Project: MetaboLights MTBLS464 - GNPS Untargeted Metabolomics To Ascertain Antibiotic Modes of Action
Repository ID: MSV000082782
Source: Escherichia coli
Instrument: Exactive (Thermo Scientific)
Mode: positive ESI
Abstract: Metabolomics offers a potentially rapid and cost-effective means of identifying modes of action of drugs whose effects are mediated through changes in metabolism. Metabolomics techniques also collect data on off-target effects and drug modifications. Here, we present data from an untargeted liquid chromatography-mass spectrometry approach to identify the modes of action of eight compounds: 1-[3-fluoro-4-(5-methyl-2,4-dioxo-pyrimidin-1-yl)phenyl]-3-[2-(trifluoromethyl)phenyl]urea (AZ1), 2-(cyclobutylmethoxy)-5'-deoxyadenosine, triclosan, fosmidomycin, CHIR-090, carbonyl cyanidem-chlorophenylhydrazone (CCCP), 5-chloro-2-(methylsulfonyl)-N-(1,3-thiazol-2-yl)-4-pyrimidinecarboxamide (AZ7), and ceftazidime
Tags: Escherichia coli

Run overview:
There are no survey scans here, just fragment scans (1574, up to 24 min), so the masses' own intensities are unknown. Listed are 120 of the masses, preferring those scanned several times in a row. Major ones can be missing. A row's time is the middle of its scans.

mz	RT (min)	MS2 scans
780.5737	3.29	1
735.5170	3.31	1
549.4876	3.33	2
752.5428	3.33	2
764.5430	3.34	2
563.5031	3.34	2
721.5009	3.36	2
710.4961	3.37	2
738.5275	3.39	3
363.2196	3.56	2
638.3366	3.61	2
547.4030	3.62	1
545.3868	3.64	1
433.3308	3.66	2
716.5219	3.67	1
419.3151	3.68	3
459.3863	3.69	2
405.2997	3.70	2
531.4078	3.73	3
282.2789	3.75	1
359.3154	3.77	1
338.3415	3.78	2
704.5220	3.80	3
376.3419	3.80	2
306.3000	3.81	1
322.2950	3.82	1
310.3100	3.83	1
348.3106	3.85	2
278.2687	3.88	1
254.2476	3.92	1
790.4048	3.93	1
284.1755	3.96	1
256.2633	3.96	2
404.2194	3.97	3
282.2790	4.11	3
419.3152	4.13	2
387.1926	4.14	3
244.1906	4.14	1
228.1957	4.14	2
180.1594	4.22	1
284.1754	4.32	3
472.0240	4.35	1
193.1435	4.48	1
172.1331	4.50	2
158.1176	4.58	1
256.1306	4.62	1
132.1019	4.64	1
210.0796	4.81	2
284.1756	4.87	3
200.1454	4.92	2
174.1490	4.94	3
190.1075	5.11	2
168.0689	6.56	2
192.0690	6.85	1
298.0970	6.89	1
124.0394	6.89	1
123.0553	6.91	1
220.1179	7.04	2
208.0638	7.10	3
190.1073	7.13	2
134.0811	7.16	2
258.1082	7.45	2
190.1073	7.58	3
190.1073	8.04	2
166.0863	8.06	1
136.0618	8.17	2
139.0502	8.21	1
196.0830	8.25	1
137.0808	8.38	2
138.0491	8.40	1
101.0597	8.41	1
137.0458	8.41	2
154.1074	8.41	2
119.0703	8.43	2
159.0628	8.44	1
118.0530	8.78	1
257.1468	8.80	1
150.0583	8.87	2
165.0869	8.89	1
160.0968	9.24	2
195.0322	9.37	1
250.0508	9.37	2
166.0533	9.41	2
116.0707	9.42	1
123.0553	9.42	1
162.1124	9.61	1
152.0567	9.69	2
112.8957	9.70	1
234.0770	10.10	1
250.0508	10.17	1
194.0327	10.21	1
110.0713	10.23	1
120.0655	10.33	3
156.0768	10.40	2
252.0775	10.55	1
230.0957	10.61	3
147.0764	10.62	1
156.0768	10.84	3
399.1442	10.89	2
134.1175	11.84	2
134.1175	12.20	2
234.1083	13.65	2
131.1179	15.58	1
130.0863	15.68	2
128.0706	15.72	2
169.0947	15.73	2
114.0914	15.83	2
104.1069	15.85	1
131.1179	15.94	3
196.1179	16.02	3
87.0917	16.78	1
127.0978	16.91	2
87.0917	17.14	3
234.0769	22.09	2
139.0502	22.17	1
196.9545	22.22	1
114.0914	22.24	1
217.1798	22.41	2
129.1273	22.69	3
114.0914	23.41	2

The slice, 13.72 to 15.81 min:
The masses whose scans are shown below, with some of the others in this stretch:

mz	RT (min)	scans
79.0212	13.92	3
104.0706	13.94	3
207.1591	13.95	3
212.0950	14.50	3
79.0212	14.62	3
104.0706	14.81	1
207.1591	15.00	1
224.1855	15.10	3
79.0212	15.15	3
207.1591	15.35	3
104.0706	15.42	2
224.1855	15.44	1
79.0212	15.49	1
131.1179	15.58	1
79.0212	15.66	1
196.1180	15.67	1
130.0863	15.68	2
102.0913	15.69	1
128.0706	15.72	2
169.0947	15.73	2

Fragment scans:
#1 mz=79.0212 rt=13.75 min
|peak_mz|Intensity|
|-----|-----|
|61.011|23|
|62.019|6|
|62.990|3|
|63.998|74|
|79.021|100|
Likely Dimethyl sulfoxide, C[S+](C)[O-] or a close isomer (C2H6OS, [M+H]+).
Possible structures for C2H6OS [M+H]+ (probability):
Dimethyl sulfoxide, C[S+](C)[O-] (39%)
not listed (61%)
Peaks:
61.011 C2H5S+ loss of H2O
79.021 C2H7OS+ precursor

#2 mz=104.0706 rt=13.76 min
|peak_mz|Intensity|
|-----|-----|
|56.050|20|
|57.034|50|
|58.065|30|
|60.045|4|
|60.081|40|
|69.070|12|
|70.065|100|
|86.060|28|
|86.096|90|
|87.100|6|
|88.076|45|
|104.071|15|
Likely formula C4H9NO2 ([M+H]+, ion C4H10NO2+).

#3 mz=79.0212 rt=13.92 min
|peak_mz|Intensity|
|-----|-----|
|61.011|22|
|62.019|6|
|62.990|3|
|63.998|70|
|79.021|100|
Likely Dimethyl sulfoxide, C[S+](C)[O-] or a close isomer (C2H6OS, [M+H]+).
Possible structures for C2H6OS [M+H]+ (probability):
Dimethyl sulfoxide, C[S+](C)[O-] (45%)
not listed (55%)
Peaks:
61.011 C2H5S+ loss of H2O
62.990 CH3OS+ loss of CH4
79.021 C2H7OS+ precursor

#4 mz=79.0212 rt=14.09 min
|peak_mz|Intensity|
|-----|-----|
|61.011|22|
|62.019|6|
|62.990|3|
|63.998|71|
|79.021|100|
Likely Dimethyl sulfoxide, C[S+](C)[O-] or a close isomer (C2H6OS, [M+H]+).
Possible structures for C2H6OS [M+H]+ (probability):
Dimethyl sulfoxide, C[S+](C)[O-] (39%)
not listed (61%)
Peaks:
61.011 C2H5S+ loss of H2O
79.021 C2H7OS+ precursor

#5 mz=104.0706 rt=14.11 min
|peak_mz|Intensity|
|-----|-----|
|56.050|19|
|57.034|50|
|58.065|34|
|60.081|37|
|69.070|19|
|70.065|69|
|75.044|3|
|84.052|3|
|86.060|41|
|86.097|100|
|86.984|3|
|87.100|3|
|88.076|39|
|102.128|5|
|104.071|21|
Likely formula C4H9NO2 ([M+H]+, ion C4H10NO2+).

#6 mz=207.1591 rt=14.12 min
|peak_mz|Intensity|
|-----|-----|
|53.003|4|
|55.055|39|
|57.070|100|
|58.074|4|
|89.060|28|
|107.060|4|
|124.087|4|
Tentatively Triethylene glycol monobutyl ether, CCCCOCCOCCOCCO (C10H22O4, [M+H]+). Likely class: Organooxygen compounds.
Possible structures for C10H22O4 [M+H]+ (probability):
Triethylene glycol monobutyl ether, CCCCOCCOCCOCCO (58%)
not listed (42%)
Peaks:
55.055 C4H7+
57.070 C4H9+
89.060 C4H9O2+

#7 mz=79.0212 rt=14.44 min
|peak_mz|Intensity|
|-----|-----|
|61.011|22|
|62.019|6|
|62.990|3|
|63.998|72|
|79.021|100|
Likely Dimethyl sulfoxide, C[S+](C)[O-] or a close isomer (C2H6OS, [M+H]+).
Possible structures for C2H6OS [M+H]+ (probability):
Dimethyl sulfoxide, C[S+](C)[O-] (45%)
not listed (55%)
Peaks:
61.011 C2H5S+ loss of H2O
62.990 CH3OS+ loss of CH4
79.021 C2H7OS+ precursor

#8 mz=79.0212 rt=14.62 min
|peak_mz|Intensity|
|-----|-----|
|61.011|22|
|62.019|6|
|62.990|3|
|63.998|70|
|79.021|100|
Likely Dimethyl sulfoxide, C[S+](C)[O-] or a close isomer (C2H6OS, [M+H]+).
Possible structures for C2H6OS [M+H]+ (probability):
Dimethyl sulfoxide, C[S+](C)[O-] (39%)
not listed (61%)
Peaks:
61.011 C2H5S+ loss of H2O
62.990 CH3OS+ loss of CH4
79.021 C2H7OS+ precursor

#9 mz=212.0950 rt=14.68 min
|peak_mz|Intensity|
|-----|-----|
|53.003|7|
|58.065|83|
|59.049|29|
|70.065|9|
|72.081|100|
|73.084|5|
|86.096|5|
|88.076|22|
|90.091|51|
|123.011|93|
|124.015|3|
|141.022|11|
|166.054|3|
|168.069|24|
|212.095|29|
The ion is C7H18NO4S+. Likely class: Organic sulfonic acids and derivatives.
Peaks:
53.003 C3HO+
58.065 C3H8N+
59.049 C3H7O+
70.065 C4H8N+
72.081 C4H10N+
86.096 C5H12N+
88.076 C4H10NO+
90.091 C4H12NO+
123.011 C3H7O3S+ loss of C4H11NO
141.022 C3H9O4S+ loss of C4H9N
168.069 C5H14NO3S+ loss of C2H4O
212.095 C7H18NO4S+ precursor

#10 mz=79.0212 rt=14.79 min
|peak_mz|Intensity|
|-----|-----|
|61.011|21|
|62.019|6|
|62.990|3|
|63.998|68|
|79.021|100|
Likely Dimethyl sulfoxide, C[S+](C)[O-] or a close isomer (C2H6OS, [M+H]+).
Possible structures for C2H6OS [M+H]+ (probability):
Dimethyl sulfoxide, C[S+](C)[O-] (45%)
not listed (55%)
Peaks:
61.011 C2H5S+ loss of H2O
62.990 CH3OS+ loss of CH4
79.021 C2H7OS+ precursor

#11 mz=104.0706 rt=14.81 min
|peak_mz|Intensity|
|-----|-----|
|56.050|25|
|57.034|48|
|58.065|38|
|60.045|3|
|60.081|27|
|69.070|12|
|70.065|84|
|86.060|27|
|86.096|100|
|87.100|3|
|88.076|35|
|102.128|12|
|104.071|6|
Likely formula C4H9NO2 ([M+H]+, ion C4H10NO2+).

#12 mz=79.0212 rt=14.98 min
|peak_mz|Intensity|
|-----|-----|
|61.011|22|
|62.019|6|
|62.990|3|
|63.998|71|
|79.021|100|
Likely Dimethyl sulfoxide, C[S+](C)[O-] or a close isomer (C2H6OS, [M+H]+).
Possible structures for C2H6OS [M+H]+ (probability):
Dimethyl sulfoxide, C[S+](C)[O-] (45%)
not listed (55%)
Peaks:
61.011 C2H5S+ loss of H2O
62.990 CH3OS+ loss of CH4
79.021 C2H7OS+ precursor

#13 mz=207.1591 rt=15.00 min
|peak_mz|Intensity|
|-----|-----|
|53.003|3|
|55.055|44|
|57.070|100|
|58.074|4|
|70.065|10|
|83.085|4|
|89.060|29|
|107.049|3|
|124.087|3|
Tentatively Triethylene glycol monobutyl ether, CCCCOCCOCCOCCO (C10H22O4, [M+H]+). Likely class: Organooxygen compounds.
Possible structures for C10H22O4 [M+H]+ (probability):
Triethylene glycol monobutyl ether, CCCCOCCOCCOCCO (57%)
not listed (43%)
Peaks:
55.055 C4H7+
57.070 C4H9+
89.060 C4H9O2+

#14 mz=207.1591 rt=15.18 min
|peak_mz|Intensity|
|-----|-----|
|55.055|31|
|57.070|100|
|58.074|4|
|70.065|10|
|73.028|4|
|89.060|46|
Best formula C10H22O4 as [M+H]+; not identified further.
Peaks:
55.055 C4H7+
57.070 C4H9+
89.060 C4H9O2+

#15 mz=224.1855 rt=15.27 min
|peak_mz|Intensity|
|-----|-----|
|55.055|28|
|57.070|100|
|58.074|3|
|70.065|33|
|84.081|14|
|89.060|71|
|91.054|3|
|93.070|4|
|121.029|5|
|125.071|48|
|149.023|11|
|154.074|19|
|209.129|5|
The ion is C10H26NO4+. Likely class: Organooxygen compounds.
Peaks:
55.055 C4H7+
57.070 C4H9+
89.060 C4H9O2+

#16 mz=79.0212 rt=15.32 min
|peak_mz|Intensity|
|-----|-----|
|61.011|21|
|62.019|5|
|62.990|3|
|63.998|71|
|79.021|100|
Likely Dimethyl sulfoxide, C[S+](C)[O-] or a close isomer (C2H6OS, [M+H]+).
Possible structures for C2H6OS [M+H]+ (probability):
Dimethyl sulfoxide, C[S+](C)[O-] (45%)
not listed (55%)
Peaks:
61.011 C2H5S+ loss of H2O
79.021 C2H7OS+ precursor

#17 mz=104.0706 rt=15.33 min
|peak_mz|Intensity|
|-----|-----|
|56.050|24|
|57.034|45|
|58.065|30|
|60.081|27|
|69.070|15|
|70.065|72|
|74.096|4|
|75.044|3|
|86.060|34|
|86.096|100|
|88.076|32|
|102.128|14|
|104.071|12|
Likely formula C4H9NO2 ([M+H]+, ion C4H10NO2+).

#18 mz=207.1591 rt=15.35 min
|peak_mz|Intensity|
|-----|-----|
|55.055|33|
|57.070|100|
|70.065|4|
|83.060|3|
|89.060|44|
Tentatively Triethylene glycol monobutyl ether, CCCCOCCOCCOCCO (C10H22O4, [M+H]+). Likely class: Organooxygen compounds.
Possible structures for C10H22O4 [M+H]+ (probability):
Triethylene glycol monobutyl ether, CCCCOCCOCCOCCO (57%)
not listed (43%)
Peaks:
55.055 C4H7+
57.070 C4H9+
89.060 C4H9O2+

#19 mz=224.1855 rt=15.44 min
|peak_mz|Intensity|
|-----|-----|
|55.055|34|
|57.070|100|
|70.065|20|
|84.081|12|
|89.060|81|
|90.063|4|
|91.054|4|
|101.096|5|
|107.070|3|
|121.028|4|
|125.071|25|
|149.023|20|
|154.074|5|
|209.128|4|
The ion is C10H26NO4+. Likely class: Organooxygen compounds.
Peaks:
55.055 C4H7+
57.070 C4H9+
89.060 C4H9O2+
101.096 C6H13O+

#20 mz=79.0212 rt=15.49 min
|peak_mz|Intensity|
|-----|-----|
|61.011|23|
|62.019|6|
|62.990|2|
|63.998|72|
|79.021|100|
Likely Dimethyl sulfoxide, C[S+](C)[O-] or a close isomer (C2H6OS, [M+H]+).
Possible structures for C2H6OS [M+H]+ (probability):
Dimethyl sulfoxide, C[S+](C)[O-] (39%)
not listed (61%)
Peaks:
61.011 C2H5S+ loss of H2O
79.021 C2H7OS+ precursor

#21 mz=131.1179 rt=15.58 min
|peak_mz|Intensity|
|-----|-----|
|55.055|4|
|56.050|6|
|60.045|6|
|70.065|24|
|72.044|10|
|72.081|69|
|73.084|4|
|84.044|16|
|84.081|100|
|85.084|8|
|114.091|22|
Likely formula C6H14N2O ([M+H]+, ion C6H15N2O+).
Possible structures for C6H14N2O [M+H]+ (probability):
NCCCCNCC=O (in silico) (19%)
N-acetylputrescine, CC(=O)NCCCCN (3%)
not listed (78%)
Peaks:
56.050 C3H6N+ loss of C3H9NO
60.045 C2H6NO+ loss of C4H9N
70.065 C4H8N+ loss of C2H7NO
72.044 C3H6NO+ loss of C3H9N
72.081 C4H10N+ loss of C2H5NO
84.081 C5H10N+ loss of CH5NO
114.091 C6H12NO+ loss of NH3

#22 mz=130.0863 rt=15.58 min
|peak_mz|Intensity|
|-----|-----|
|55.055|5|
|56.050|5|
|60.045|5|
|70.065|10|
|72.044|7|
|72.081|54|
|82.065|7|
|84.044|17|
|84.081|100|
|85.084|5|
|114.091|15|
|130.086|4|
Likely formula C6H11NO2 ([M+H]+, ion C6H12NO2+). Likely class: Carboxylic acids and derivatives.
Possible structures for C6H11NO2 [M+H]+ (probability):
Pipecolic acid, O=C(O)C1CCCCN1 (17%)
2-iminohexanoic acid, CCCCC(=N)C(=O)O (4%)
not listed (79%)
Peaks:
55.055 C4H7+ loss of C2H5NO2
56.050 C3H6N+ loss of C3H6O2
60.045 C2H6NO+ loss of C4H6O
70.065 C4H8N+ loss of C2H4O2
72.044 C3H6NO+ loss of C3H6O
72.081 C4H10N+ loss of C2H2O2
82.065 C5H8N+ loss of CH4O2
84.044 C4H6NO+ loss of C2H6O
84.081 C5H10N+ loss of CH2O2
130.086 C6H12NO2+ precursor

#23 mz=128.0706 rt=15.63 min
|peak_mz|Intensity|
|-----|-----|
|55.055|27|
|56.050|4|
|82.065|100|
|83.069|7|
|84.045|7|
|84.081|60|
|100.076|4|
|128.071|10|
The ion is C6H10NO2+.
Possible structures for C6H9NO2 [M+H]+ (probability):
2,3,4,5-tetrahydropyridine-2-carboxylic acid, O=C(O)C1CCCC=N1 (14%)
not listed (86%)
Peaks:
55.055 C4H7+ loss of C2H3NO2
82.065 C5H8N+ loss of CH2O2
84.045 C4H6NO+ loss of C2H4O
84.081 C5H10N+ loss of CO2
128.071 C6H10NO2+ precursor

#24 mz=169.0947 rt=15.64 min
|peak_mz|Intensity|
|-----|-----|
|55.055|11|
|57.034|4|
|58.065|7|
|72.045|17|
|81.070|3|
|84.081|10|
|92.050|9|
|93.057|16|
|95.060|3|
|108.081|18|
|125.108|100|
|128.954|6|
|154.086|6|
The ion is C6H14N2NaO2+. Another ion of the same compound would help confirm this.

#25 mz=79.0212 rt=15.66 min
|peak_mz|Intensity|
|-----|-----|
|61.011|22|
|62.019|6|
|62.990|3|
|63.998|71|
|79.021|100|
Likely Dimethyl sulfoxide, C[S+](C)[O-] or a close isomer (C2H6OS, [M+H]+).
Possible structures for C2H6OS [M+H]+ (probability):
Dimethyl sulfoxide, C[S+](C)[O-] (39%)
not listed (61%)
Peaks:
61.011 C2H5S+ loss of H2O
79.021 C2H7OS+ precursor

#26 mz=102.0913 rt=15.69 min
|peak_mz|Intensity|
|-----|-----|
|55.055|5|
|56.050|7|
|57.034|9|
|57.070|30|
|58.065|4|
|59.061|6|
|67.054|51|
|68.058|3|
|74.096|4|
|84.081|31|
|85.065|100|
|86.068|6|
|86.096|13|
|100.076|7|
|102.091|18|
The ion is C5H12NO+.
Peaks:
55.055 C4H7+ loss of CH5NO
56.050 C3H6N+ loss of C2H6O
57.034 C3H5O+ loss of C2H7N
57.070 C4H9+ loss of CH3NO
58.065 C3H8N+ loss of C2H4O
67.054 C5H7+ loss of H2O + NH3
84.081 C5H10N+ loss of H2O
85.065 C5H9O+ loss of NH3
102.091 C5H12NO+ precursor

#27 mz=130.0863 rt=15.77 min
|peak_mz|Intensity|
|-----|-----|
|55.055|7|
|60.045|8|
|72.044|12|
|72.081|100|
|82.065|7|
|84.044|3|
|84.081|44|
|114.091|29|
Likely formula C6H11NO2 ([M+H]+, ion C6H12NO2+). Likely class: Carboxylic acids and derivatives.
Possible structures for C6H11NO2 [M+H]+ (probability):
Pipecolic acid, O=C(O)C1CCCCN1 (16%)
2-iminohexanoic acid, CCCCC(=N)C(=O)O (4%)
not listed (80%)
Peaks:
55.055 C4H7+ loss of C2H5NO2
60.045 C2H6NO+ loss of C4H6O
72.044 C3H6NO+ loss of C3H6O
72.081 C4H10N+ loss of C2H2O2
82.065 C5H8N+ loss of CH4O2
84.081 C5H10N+ loss of CH2O2

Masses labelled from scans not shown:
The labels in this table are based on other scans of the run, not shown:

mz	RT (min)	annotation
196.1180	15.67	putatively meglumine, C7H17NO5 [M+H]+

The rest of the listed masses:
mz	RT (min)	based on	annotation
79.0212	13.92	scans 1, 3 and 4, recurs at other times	likely Dimethyl sulfoxide or an isomer, C2H6OS [M+H]+, usually a lab contaminant (perhaps background, or a peak's tail)
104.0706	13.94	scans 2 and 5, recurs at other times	probably C4H9NO2 [M+H]+ (perhaps background, or a peak's tail)
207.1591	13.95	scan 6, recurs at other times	tentatively Triethylene glycol monobutyl ether, C10H22O4 [M+H]+, usually a lab contaminant (perhaps background, or a peak's tail)
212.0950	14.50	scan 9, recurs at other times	C7H18NO4S+ (perhaps background, or a peak's tail)
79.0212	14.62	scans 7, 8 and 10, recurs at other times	likely Dimethyl sulfoxide or an isomer, C2H6OS [M+H]+, usually a lab contaminant (perhaps background, or a peak's tail)
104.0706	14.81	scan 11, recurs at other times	probably C4H9NO2 [M+H]+ (perhaps background, or a peak's tail)
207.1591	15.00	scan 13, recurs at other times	tentatively Triethylene glycol monobutyl ether, C10H22O4 [M+H]+, usually a lab contaminant (perhaps background, or a peak's tail)
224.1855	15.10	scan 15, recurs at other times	C10H26NO4+ (perhaps background, or a peak's tail)
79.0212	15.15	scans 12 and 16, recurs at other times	likely Dimethyl sulfoxide or an isomer, C2H6OS [M+H]+, usually a lab contaminant (perhaps background, or a peak's tail)
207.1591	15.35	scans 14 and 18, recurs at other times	tentatively Triethylene glycol monobutyl ether, C10H22O4 [M+H]+, usually a lab contaminant (perhaps background, or a peak's tail)
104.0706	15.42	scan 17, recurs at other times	probably C4H9NO2 [M+H]+ (perhaps background, or a peak's tail)
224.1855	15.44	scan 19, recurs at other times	C10H26NO4+ (perhaps background, or a peak's tail)
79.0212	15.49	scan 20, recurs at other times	likely Dimethyl sulfoxide or an isomer, C2H6OS [M+H]+, usually a lab contaminant (perhaps background, or a peak's tail)
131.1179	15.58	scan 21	probably C6H14N2O [M+H]+
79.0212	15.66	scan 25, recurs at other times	likely Dimethyl sulfoxide or an isomer, C2H6OS [M+H]+, usually a lab contaminant (perhaps background, or a peak's tail)
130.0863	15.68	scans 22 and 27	probably C6H11NO2 [M+H]+
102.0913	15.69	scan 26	C5H12NO+
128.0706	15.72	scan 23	C6H10NO2+
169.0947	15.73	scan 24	probably C6H14N2NaO2+